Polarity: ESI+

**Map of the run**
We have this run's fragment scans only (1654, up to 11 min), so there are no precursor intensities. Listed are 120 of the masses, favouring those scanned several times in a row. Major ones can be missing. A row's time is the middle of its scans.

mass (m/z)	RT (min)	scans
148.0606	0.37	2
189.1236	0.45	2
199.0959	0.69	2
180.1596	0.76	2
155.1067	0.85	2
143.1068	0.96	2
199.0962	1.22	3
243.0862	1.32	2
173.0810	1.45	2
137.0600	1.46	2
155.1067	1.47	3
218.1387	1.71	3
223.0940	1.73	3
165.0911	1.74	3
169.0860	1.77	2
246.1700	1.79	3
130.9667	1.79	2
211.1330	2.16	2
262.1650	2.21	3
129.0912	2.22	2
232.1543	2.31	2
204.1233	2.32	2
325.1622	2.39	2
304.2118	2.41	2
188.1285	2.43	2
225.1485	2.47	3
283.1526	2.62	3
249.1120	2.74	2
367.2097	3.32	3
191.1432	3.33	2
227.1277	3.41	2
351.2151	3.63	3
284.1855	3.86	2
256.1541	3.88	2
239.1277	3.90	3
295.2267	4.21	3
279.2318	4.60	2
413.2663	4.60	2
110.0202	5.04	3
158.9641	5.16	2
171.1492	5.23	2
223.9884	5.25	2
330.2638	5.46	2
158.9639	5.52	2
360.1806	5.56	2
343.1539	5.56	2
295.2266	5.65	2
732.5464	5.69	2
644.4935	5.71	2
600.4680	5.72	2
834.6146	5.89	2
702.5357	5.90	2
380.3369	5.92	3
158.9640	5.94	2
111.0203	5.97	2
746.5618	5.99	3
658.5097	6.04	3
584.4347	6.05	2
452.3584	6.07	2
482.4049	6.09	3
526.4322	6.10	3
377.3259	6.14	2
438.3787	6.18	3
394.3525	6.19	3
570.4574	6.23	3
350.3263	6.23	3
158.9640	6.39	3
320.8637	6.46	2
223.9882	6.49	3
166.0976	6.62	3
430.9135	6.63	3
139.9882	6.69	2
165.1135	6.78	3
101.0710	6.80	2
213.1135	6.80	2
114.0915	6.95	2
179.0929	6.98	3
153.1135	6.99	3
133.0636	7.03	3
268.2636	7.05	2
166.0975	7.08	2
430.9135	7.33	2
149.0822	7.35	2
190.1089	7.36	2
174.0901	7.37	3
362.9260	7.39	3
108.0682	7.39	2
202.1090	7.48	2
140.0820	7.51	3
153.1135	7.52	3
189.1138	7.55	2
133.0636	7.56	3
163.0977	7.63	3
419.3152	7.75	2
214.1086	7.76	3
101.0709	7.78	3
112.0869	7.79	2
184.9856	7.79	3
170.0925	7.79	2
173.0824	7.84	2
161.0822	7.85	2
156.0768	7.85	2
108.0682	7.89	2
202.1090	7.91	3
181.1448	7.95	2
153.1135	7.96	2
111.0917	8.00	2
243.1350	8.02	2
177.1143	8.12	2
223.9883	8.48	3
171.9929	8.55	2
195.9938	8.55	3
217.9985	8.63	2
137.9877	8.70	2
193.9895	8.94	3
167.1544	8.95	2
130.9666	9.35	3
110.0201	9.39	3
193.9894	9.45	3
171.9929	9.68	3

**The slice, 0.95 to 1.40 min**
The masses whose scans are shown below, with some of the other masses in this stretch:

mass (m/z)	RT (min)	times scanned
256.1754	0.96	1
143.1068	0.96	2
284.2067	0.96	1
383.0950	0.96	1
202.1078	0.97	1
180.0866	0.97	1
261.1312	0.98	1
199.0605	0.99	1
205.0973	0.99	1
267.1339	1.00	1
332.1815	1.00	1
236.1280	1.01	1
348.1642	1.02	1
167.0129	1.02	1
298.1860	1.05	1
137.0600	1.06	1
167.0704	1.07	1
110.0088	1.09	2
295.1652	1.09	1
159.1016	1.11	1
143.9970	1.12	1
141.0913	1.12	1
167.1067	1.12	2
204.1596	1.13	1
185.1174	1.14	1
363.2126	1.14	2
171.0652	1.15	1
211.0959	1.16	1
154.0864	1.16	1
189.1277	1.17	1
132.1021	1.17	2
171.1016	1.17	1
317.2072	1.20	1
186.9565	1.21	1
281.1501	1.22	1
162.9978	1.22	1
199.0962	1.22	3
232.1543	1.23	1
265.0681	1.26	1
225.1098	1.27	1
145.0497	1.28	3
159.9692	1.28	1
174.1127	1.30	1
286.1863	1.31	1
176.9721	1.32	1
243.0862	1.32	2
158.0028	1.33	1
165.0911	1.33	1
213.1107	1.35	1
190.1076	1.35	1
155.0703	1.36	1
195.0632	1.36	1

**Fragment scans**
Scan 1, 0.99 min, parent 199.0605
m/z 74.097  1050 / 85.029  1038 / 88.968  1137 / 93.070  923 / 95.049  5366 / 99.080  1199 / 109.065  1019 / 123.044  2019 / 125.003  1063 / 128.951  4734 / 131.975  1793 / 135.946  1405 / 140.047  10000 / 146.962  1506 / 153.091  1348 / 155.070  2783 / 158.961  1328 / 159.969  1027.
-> Tentatively Syringic acid, COc1cc(C(=O)O)cc(OC)c1O or a related isomer (C9H10O5, [M+H]+).
Possible structures for C9H10O5 [M+H]+ (probability):
  Syringic acid, COc1cc(C(=O)O)cc(OC)c1O 13%
  3-Hydroxy-4,5-dimethoxybenzoic acid, COc1cc(C(=O)O)cc(O)c1OC 12%
  other 75%
Peak formulas, by exact mass:
  m/z 155.070 C8H11O3+
  m/z 140.047 C7H8O3+•
  m/z 123.044 C7H7O2+
  m/z 109.065 C7H9O+
  m/z 99.080 C6H11O+
  m/z 95.049 C6H7O+
  m/z 93.070 C7H9+
  m/z 85.029 C4H5O2+

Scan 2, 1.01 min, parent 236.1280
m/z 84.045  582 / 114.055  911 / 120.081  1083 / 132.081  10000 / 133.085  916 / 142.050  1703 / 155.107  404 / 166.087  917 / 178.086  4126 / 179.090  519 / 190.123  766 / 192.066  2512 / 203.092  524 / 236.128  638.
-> [M+H]+ of C13H17NO3; best candidate, uncertain: 2-(3-oxobutylamino)-3-phenylpropanoic acid, CC(=O)CCNC(Cc1ccccc1)C(=O)O. Class: Carboxylic acids and derivatives.
Possible structures for C13H17NO3 [M+H]+ (probability):
  2-(3-oxobutylamino)-3-phenylpropanoic acid, CC(=O)CCNC(Cc1ccccc1)C(=O)O 55%
  other 45%
Peak formulas, by exact mass:
  m/z 236.128 C13H18NO3+ precursor
  m/z 192.066 C10H10NO3+
  m/z 190.123 C12H16NO+
  m/z 178.086 C10H12NO2+
  m/z 166.087 C9H12NO2+
  m/z 155.107 C9H15O2+
  m/z 142.050 C6H8NO3+
  m/z 132.081 C9H10N+
  m/z 120.081 C8H10N+
  m/z 114.055 C5H8NO2+
  m/z 84.045 C4H6NO+

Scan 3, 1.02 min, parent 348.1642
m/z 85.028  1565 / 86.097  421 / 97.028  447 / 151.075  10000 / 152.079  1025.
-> Likely COc1cc(CCO)ccc1OC1OC(CO)C(O)C(O)C1O or a close isomer (C15H22O8, [M+NH4]+). Class: Organooxygen compounds.
Possible structures for C15H22O8 [M+NH4]+ (probability):
  COc1cc(CCO)ccc1OC1OC(CO)C(O)C(O)C1O 12%
  COc1cc(CCOC2OC(CO)C(O)C(O)C2O)ccc1O 8%
  COc1ccc(CCO)cc1OC1OC(CO)C(O)C(O)C1O (in silico) 3%
  other 77%
Peak formulas, by exact mass:
  m/z 151.075 C9H11O2+
  m/z 97.028 C5H5O2+
  m/z 85.028 C4H5O2+

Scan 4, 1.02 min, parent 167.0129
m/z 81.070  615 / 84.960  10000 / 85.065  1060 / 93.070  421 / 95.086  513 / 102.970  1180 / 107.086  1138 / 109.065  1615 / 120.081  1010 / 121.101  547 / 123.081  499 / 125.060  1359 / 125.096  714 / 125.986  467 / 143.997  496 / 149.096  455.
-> Likely calcium adduct ion: CaC5H7N2O2+.

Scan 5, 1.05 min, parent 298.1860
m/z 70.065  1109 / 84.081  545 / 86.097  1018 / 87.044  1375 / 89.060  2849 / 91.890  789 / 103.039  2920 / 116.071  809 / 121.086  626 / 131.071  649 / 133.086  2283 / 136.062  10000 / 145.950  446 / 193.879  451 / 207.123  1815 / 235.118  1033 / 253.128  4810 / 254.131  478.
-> The ion is C12H28NO7+. This scan alone may not settle the call.
Peak formulas, by exact mass:
  m/z 253.128 C10H21O7+
  m/z 235.118 C10H19O6+
  m/z 207.123 C9H19O5+
  m/z 133.086 C6H13O3+
  m/z 131.071 C6H11O3+
  m/z 121.086 C5H13O3+
  m/z 103.039 C4H7O3+
  m/z 89.060 C4H9O2+
  m/z 87.044 C4H7O2+

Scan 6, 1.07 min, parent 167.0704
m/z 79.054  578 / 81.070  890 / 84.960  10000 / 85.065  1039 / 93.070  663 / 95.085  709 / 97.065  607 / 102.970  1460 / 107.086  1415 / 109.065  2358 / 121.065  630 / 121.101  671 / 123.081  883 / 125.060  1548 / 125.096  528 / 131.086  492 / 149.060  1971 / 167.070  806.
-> Ion C9H11O3+, likely [M+H]+ of C9H10O3; structure open. Much of the strong signal is not assigned to this ion.

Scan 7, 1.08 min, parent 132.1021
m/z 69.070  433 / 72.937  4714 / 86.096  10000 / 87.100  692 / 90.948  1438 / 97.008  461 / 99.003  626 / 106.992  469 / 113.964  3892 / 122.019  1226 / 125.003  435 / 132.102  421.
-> Ion C6H14NO2+, likely [M+H]+ of C6H13NO2; structure open. Much of the strong signal is not assigned to this ion.

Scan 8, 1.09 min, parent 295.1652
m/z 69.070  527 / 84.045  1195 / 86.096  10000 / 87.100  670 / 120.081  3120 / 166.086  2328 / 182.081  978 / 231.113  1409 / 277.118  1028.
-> Tentatively H-Leu-Tyr-OH, CC(C)CC(N)C(=O)NC(Cc1ccc(O)cc1)C(=O)O or a related isomer (C15H22N2O4, [M+H]+). Class: Carboxylic acids and derivatives.
Peak formulas, by exact mass:
  m/z 231.113 C13H15N2O2+
  m/z 182.081 C9H12NO3+
  m/z 166.086 C9H12NO2+
  m/z 120.081 C8H10N+
  m/z 86.096 C5H12N+
  m/z 84.045 C4H6NO+
  m/z 69.070 C5H9+

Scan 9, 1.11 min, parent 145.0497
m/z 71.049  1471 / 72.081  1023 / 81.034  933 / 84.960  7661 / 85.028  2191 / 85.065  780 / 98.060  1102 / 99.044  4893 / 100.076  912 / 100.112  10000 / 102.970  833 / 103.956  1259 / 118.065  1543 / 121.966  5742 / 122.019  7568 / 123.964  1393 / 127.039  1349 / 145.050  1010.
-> The ion is C6H9O4+. Much of the strong signal is not assigned to this ion.

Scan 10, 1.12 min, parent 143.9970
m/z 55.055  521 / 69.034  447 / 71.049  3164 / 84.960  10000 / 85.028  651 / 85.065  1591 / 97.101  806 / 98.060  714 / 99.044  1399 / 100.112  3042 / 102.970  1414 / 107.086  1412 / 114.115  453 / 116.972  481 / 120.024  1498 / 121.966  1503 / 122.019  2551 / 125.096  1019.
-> Unknown.

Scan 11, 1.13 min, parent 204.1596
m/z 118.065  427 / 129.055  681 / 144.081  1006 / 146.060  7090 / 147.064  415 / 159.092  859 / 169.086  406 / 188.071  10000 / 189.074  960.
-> The ion is C10H22NO3+. This scan alone may not settle the call. Much of the strong signal is not assigned to this ion.

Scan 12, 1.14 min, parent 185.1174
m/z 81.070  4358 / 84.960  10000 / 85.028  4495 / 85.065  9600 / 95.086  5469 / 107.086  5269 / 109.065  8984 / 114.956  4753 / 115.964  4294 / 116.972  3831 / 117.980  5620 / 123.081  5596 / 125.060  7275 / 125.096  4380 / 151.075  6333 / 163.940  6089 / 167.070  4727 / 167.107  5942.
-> Mass differences fit H2O to 167.107, C2H4O2 to 125.096. By mass alone: 125.096 C8H13O+, 125.060 C7H9O2+, 123.081 C8H11O+, 109.065 C7H9O+, 107.086 C8H11+, 95.086 C7H11+, 85.065 C5H9O+, 85.028 C4H5O2+, 81.070 C6H9+.

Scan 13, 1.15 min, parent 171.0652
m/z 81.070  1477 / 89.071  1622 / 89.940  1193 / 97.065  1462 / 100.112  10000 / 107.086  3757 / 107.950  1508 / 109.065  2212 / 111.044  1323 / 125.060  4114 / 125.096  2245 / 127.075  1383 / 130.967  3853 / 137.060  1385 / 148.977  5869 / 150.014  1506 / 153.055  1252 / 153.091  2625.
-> Ion C8H11O4+, likely [M+H]+ of C8H10O4; structure open. Much of the strong signal is not assigned to this ion.

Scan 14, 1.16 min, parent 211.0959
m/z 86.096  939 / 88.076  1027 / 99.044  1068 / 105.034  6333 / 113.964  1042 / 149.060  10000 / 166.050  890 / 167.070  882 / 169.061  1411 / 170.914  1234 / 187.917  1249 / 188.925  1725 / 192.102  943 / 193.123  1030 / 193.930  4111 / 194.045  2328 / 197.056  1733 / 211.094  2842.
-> [M+H]+ of C11H14O4; best candidate, uncertain: 2-(2-Hydroxyethoxy)ethyl benzoate, O=C(OCCOCCO)c1ccccc1. Class: Benzene and substituted derivatives.
Possible structures for C11H14O4 [M+H]+ (probability):
  2-(2-Hydroxyethoxy)ethyl benzoate, O=C(OCCOCCO)c1ccccc1 50%
  other 50%
Peak formulas, by exact mass:
  m/z 211.094 C11H15O4+ precursor
  m/z 167.070 C9H11O3+
  m/z 149.060 C9H9O2+
  m/z 105.034 C7H5O+
  m/z 99.044 C5H7O2+

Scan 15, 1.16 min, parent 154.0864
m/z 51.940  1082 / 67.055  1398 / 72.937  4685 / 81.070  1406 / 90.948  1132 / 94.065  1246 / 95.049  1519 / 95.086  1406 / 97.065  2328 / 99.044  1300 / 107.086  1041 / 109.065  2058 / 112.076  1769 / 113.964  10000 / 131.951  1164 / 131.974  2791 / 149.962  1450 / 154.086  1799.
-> Tentative composition C8H12NO2+. Much of the strong signal is not assigned to this ion.

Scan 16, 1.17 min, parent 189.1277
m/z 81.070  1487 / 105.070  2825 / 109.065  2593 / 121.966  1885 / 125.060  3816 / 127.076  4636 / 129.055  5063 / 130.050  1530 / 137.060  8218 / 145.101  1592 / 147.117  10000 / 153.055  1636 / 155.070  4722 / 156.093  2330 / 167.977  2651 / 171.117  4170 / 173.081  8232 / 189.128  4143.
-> Tentative composition C13H17O+. Much of the strong signal is not assigned to this ion.

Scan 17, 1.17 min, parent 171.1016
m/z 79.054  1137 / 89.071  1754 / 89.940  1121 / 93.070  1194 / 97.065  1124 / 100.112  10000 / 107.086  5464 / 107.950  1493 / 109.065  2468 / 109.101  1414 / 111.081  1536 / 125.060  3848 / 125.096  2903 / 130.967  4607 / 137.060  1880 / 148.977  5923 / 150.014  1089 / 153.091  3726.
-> Ion C9H15O3+, likely [M+H]+ of C9H14O3; structure open.

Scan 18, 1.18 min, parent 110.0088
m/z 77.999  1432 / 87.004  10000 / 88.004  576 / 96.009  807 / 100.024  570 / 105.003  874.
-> Likely magnesium adduct ion: MgC3H4NO2+.

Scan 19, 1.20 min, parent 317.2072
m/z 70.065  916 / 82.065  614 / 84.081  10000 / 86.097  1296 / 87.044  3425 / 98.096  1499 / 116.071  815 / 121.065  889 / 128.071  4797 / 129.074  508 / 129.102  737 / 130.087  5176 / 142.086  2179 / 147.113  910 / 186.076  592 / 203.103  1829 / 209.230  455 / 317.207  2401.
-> Ion C15H29N2O5+, likely [M+H]+ of C15H28N2O5; structure open. Class: Carboxylic acids and derivatives.
Peak formulas, by exact mass:
  m/z 317.207 C15H29N2O5+ precursor
  m/z 203.103 C8H15N2O4+
  m/z 186.076 C8H12NO4+
  m/z 147.113 C6H15N2O2+
  m/z 142.086 C7H12NO2+
  m/z 130.087 C6H12NO2+
  m/z 129.102 C6H13N2O+
  m/z 128.071 C6H10NO2+
  m/z 121.065 C8H9O+
  m/z 116.071 C5H10NO2+
  m/z 98.096 C6H12N+
  m/z 87.044 C4H7O2+
  m/z 86.097 C5H12N+
  m/z 84.081 C5H10N+
  m/z 82.065 C5H8N+
  m/z 70.065 C4H8N+

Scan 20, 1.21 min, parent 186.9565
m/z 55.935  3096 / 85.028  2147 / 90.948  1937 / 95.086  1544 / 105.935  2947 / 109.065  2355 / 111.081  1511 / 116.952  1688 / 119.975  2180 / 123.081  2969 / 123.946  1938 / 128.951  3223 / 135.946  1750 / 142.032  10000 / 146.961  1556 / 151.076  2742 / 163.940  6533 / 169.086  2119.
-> Likely inorganic or metal-containing ion.

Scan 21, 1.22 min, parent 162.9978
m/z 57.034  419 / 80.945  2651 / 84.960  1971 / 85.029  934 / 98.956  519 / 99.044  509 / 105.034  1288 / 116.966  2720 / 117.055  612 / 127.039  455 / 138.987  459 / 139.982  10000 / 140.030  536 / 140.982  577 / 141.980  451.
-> Likely inorganic or metal-containing ion.

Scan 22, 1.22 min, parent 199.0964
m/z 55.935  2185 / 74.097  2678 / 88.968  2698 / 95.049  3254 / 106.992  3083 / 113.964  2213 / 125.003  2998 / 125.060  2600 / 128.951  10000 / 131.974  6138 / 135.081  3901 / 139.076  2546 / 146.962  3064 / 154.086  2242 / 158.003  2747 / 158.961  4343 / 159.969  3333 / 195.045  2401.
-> Mass differences fit C2H4O2 to 139.076, CH2O2 + H2O to 135.081. By mass alone: 154.086 C8H12NO2+, 139.076 C8H11O2+, 135.081 C9H11O+, 125.060 C7H9O2+, 95.049 C6H7O+.

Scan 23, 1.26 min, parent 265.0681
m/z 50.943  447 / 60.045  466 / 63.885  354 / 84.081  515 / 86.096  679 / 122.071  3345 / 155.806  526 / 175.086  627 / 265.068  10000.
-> By mass alone: 122.071 C6H8N3+, 86.096 C5H12N+, 84.081 C5H10N+, 60.045 C2H6NO+.

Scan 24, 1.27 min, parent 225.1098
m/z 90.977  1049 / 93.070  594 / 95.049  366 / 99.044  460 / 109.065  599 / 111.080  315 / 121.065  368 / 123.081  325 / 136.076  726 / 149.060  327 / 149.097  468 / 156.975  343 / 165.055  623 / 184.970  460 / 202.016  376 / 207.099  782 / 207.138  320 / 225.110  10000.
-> Tentative composition C10H18NaO4+. This scan alone may not settle the call.

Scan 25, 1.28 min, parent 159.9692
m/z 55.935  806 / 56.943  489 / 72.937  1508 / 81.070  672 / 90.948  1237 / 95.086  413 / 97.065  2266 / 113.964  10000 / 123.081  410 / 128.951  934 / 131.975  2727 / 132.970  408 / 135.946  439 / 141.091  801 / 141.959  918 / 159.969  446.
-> Likely inorganic or metal-containing ion.

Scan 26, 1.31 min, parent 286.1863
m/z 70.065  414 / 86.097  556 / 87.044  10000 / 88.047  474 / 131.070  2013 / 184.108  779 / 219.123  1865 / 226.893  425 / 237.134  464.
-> Tentative composition C11H28NO7+.
Possible structures for C11H24O7 [M+NH4]+ (probability):
  COC(O)COCCOCCOCCOCCO 15%
  other 85%
Peak formulas, by exact mass:
  m/z 237.134 C10H21O6+
  m/z 219.123 C10H19O5+
  m/z 131.070 C6H11O3+
  m/z 87.044 C4H7O2+

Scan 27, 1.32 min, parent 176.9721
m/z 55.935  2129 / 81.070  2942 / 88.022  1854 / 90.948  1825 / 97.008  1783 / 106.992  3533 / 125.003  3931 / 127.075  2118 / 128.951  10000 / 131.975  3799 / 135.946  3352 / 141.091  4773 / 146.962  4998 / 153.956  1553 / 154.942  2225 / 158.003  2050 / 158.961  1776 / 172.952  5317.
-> Likely inorganic or metal-containing ion.

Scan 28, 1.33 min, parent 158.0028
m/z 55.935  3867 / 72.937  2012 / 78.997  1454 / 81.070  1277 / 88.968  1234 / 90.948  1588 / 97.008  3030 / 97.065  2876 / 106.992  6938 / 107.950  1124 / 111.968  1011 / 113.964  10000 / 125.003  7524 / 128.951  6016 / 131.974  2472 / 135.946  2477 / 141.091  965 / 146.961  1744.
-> Likely iron adduct ion: FeC5H10O2+.

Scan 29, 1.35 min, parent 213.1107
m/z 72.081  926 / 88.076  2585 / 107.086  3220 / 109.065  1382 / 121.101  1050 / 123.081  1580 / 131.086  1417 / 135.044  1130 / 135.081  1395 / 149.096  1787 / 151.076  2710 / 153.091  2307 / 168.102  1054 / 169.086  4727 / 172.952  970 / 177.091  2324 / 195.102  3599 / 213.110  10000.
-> By mass alone: 168.102 C9H14NO2+, 153.091 C9H13O2+, 151.076 C9H11O2+, 149.096 C10H13O+, 135.081 C9H11O+, 123.081 C8H11O+, 121.101 C9H13+, 109.065 C7H9O+, 107.086 C8H11+, 88.076 C4H10NO+, 72.081 C4H10N+.

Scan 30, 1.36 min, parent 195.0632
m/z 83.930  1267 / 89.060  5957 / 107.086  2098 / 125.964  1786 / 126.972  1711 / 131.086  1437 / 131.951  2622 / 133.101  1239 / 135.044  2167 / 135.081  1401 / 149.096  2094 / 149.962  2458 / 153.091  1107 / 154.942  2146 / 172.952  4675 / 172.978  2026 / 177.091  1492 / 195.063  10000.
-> The ion is C8H12NaO4+. Another ion of the same compound would help confirm this.

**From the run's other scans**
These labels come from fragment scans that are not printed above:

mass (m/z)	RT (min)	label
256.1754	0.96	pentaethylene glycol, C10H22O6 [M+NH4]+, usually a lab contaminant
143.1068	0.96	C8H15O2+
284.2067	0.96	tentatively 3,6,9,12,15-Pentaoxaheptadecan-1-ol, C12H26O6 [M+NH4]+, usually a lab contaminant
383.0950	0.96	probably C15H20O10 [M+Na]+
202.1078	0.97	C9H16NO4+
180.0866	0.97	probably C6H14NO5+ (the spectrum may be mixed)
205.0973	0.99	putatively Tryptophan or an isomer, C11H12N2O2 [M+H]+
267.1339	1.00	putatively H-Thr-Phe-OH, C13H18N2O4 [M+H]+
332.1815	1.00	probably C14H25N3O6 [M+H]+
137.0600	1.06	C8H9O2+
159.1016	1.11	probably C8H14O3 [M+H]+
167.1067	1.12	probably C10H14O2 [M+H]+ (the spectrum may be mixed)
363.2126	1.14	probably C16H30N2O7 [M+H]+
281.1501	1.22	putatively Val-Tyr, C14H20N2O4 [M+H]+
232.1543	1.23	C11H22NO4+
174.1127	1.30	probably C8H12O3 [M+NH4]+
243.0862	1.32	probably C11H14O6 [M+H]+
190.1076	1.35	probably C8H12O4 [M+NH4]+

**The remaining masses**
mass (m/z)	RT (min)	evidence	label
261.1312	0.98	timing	probably [M+Na]+ of the molecule that gives 256.1754 (pentaethylene glycol), usually a lab contaminant
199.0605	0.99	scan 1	tentatively Syringic acid or an isomer, C9H10O5 [M+H]+
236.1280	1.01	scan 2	tentatively 2-(3-oxobutylamino)-3-phenylpropanoic acid, C13H17NO3 [M+H]+
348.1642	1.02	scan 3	likely COc1cc(CCO)ccc1OC1OC(CO)C(O)C(O)C1O or an isomer, C15H22O8 [M+NH4]+
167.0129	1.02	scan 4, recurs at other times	probably a calcium adduct ion (perhaps background, or a peak's tail)
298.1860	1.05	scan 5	probably C12H28NO7+
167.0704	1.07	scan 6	probably C9H10O3 [M+H]+ (the spectrum may be mixed)
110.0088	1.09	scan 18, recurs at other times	probably a magnesium adduct ion (perhaps background, or a peak's tail)
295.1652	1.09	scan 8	tentatively H-Leu-Tyr-OH or an isomer, C15H22N2O4 [M+H]+
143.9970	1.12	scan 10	unknown
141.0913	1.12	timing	probably [M+H-H2O]+ of the molecule that gives 159.1016 (C8H14O3)
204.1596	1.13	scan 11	probably C10H22NO3+ (the spectrum may be mixed)
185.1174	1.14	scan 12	unknown
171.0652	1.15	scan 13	probably C8H10O4 [M+H]+ (the spectrum may be mixed)
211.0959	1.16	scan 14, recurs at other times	tentatively 2-(2-Hydroxyethoxy)ethyl benzoate, C11H14O4 [M+H]+, usually a lab contaminant (perhaps background, or a peak's tail)
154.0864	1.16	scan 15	tentatively C8H12NO2+ (the spectrum may be mixed)
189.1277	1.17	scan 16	tentatively C13H17O+ (the spectrum may be mixed)
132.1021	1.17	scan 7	probably C6H13NO2 [M+H]+ (the spectrum may be mixed)
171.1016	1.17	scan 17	probably C9H14O3 [M+H]+
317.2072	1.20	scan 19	probably C15H28N2O5 [M+H]+
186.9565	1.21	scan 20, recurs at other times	probably an inorganic or metal-containing ion (perhaps background, or a peak's tail)
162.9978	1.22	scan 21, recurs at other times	probably an inorganic or metal-containing ion (perhaps background, or a peak's tail)
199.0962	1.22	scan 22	unknown
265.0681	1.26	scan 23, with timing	probably [M+Na]+ of the molecule that gives 243.0862 (C11H14O6)
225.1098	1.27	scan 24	tentatively C10H18NaO4+
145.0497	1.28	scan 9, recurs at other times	probably C6H9O4+ (the spectrum may be mixed) (perhaps background, or a peak's tail)
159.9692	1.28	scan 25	probably an inorganic or metal-containing ion
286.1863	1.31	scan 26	tentatively C11H28NO7+
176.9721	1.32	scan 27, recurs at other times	probably an inorganic or metal-containing ion (perhaps background, or a peak's tail)
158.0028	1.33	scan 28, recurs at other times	probably an iron adduct ion (perhaps background, or a peak's tail)
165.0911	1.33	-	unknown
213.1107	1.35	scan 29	unknown
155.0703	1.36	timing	probably [M+H-H2O]+ of the molecule that gives 190.1076 (C8H12O4)
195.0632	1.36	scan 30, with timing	probably [M+Na]+ of the molecule that gives 190.1076 (C8H12O4)

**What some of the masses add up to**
- At 0.96 min, 2 masses probably come from one molecule, pentaethylene glycol (C10H22O6), usually a lab contaminant: 256.1754 [M+NH4]+ and 261.1312 [M+Na]+.
- At 1.11 min, 2 masses probably come from one molecule, C8H14O3: 159.1016 [M+H]+ and 141.0913 [M+H-H2O]+.
- At 1.32 min, 2 masses probably come from one molecule, C11H14O6: 243.0862 [M+H]+ and 265.0681 [M+Na]+.
- At 1.35 min, 3 masses probably come from one molecule, C8H12O4: 190.1076 [M+NH4]+, 195.0632 [M+Na]+ and 155.0703 [M+H-H2O]+.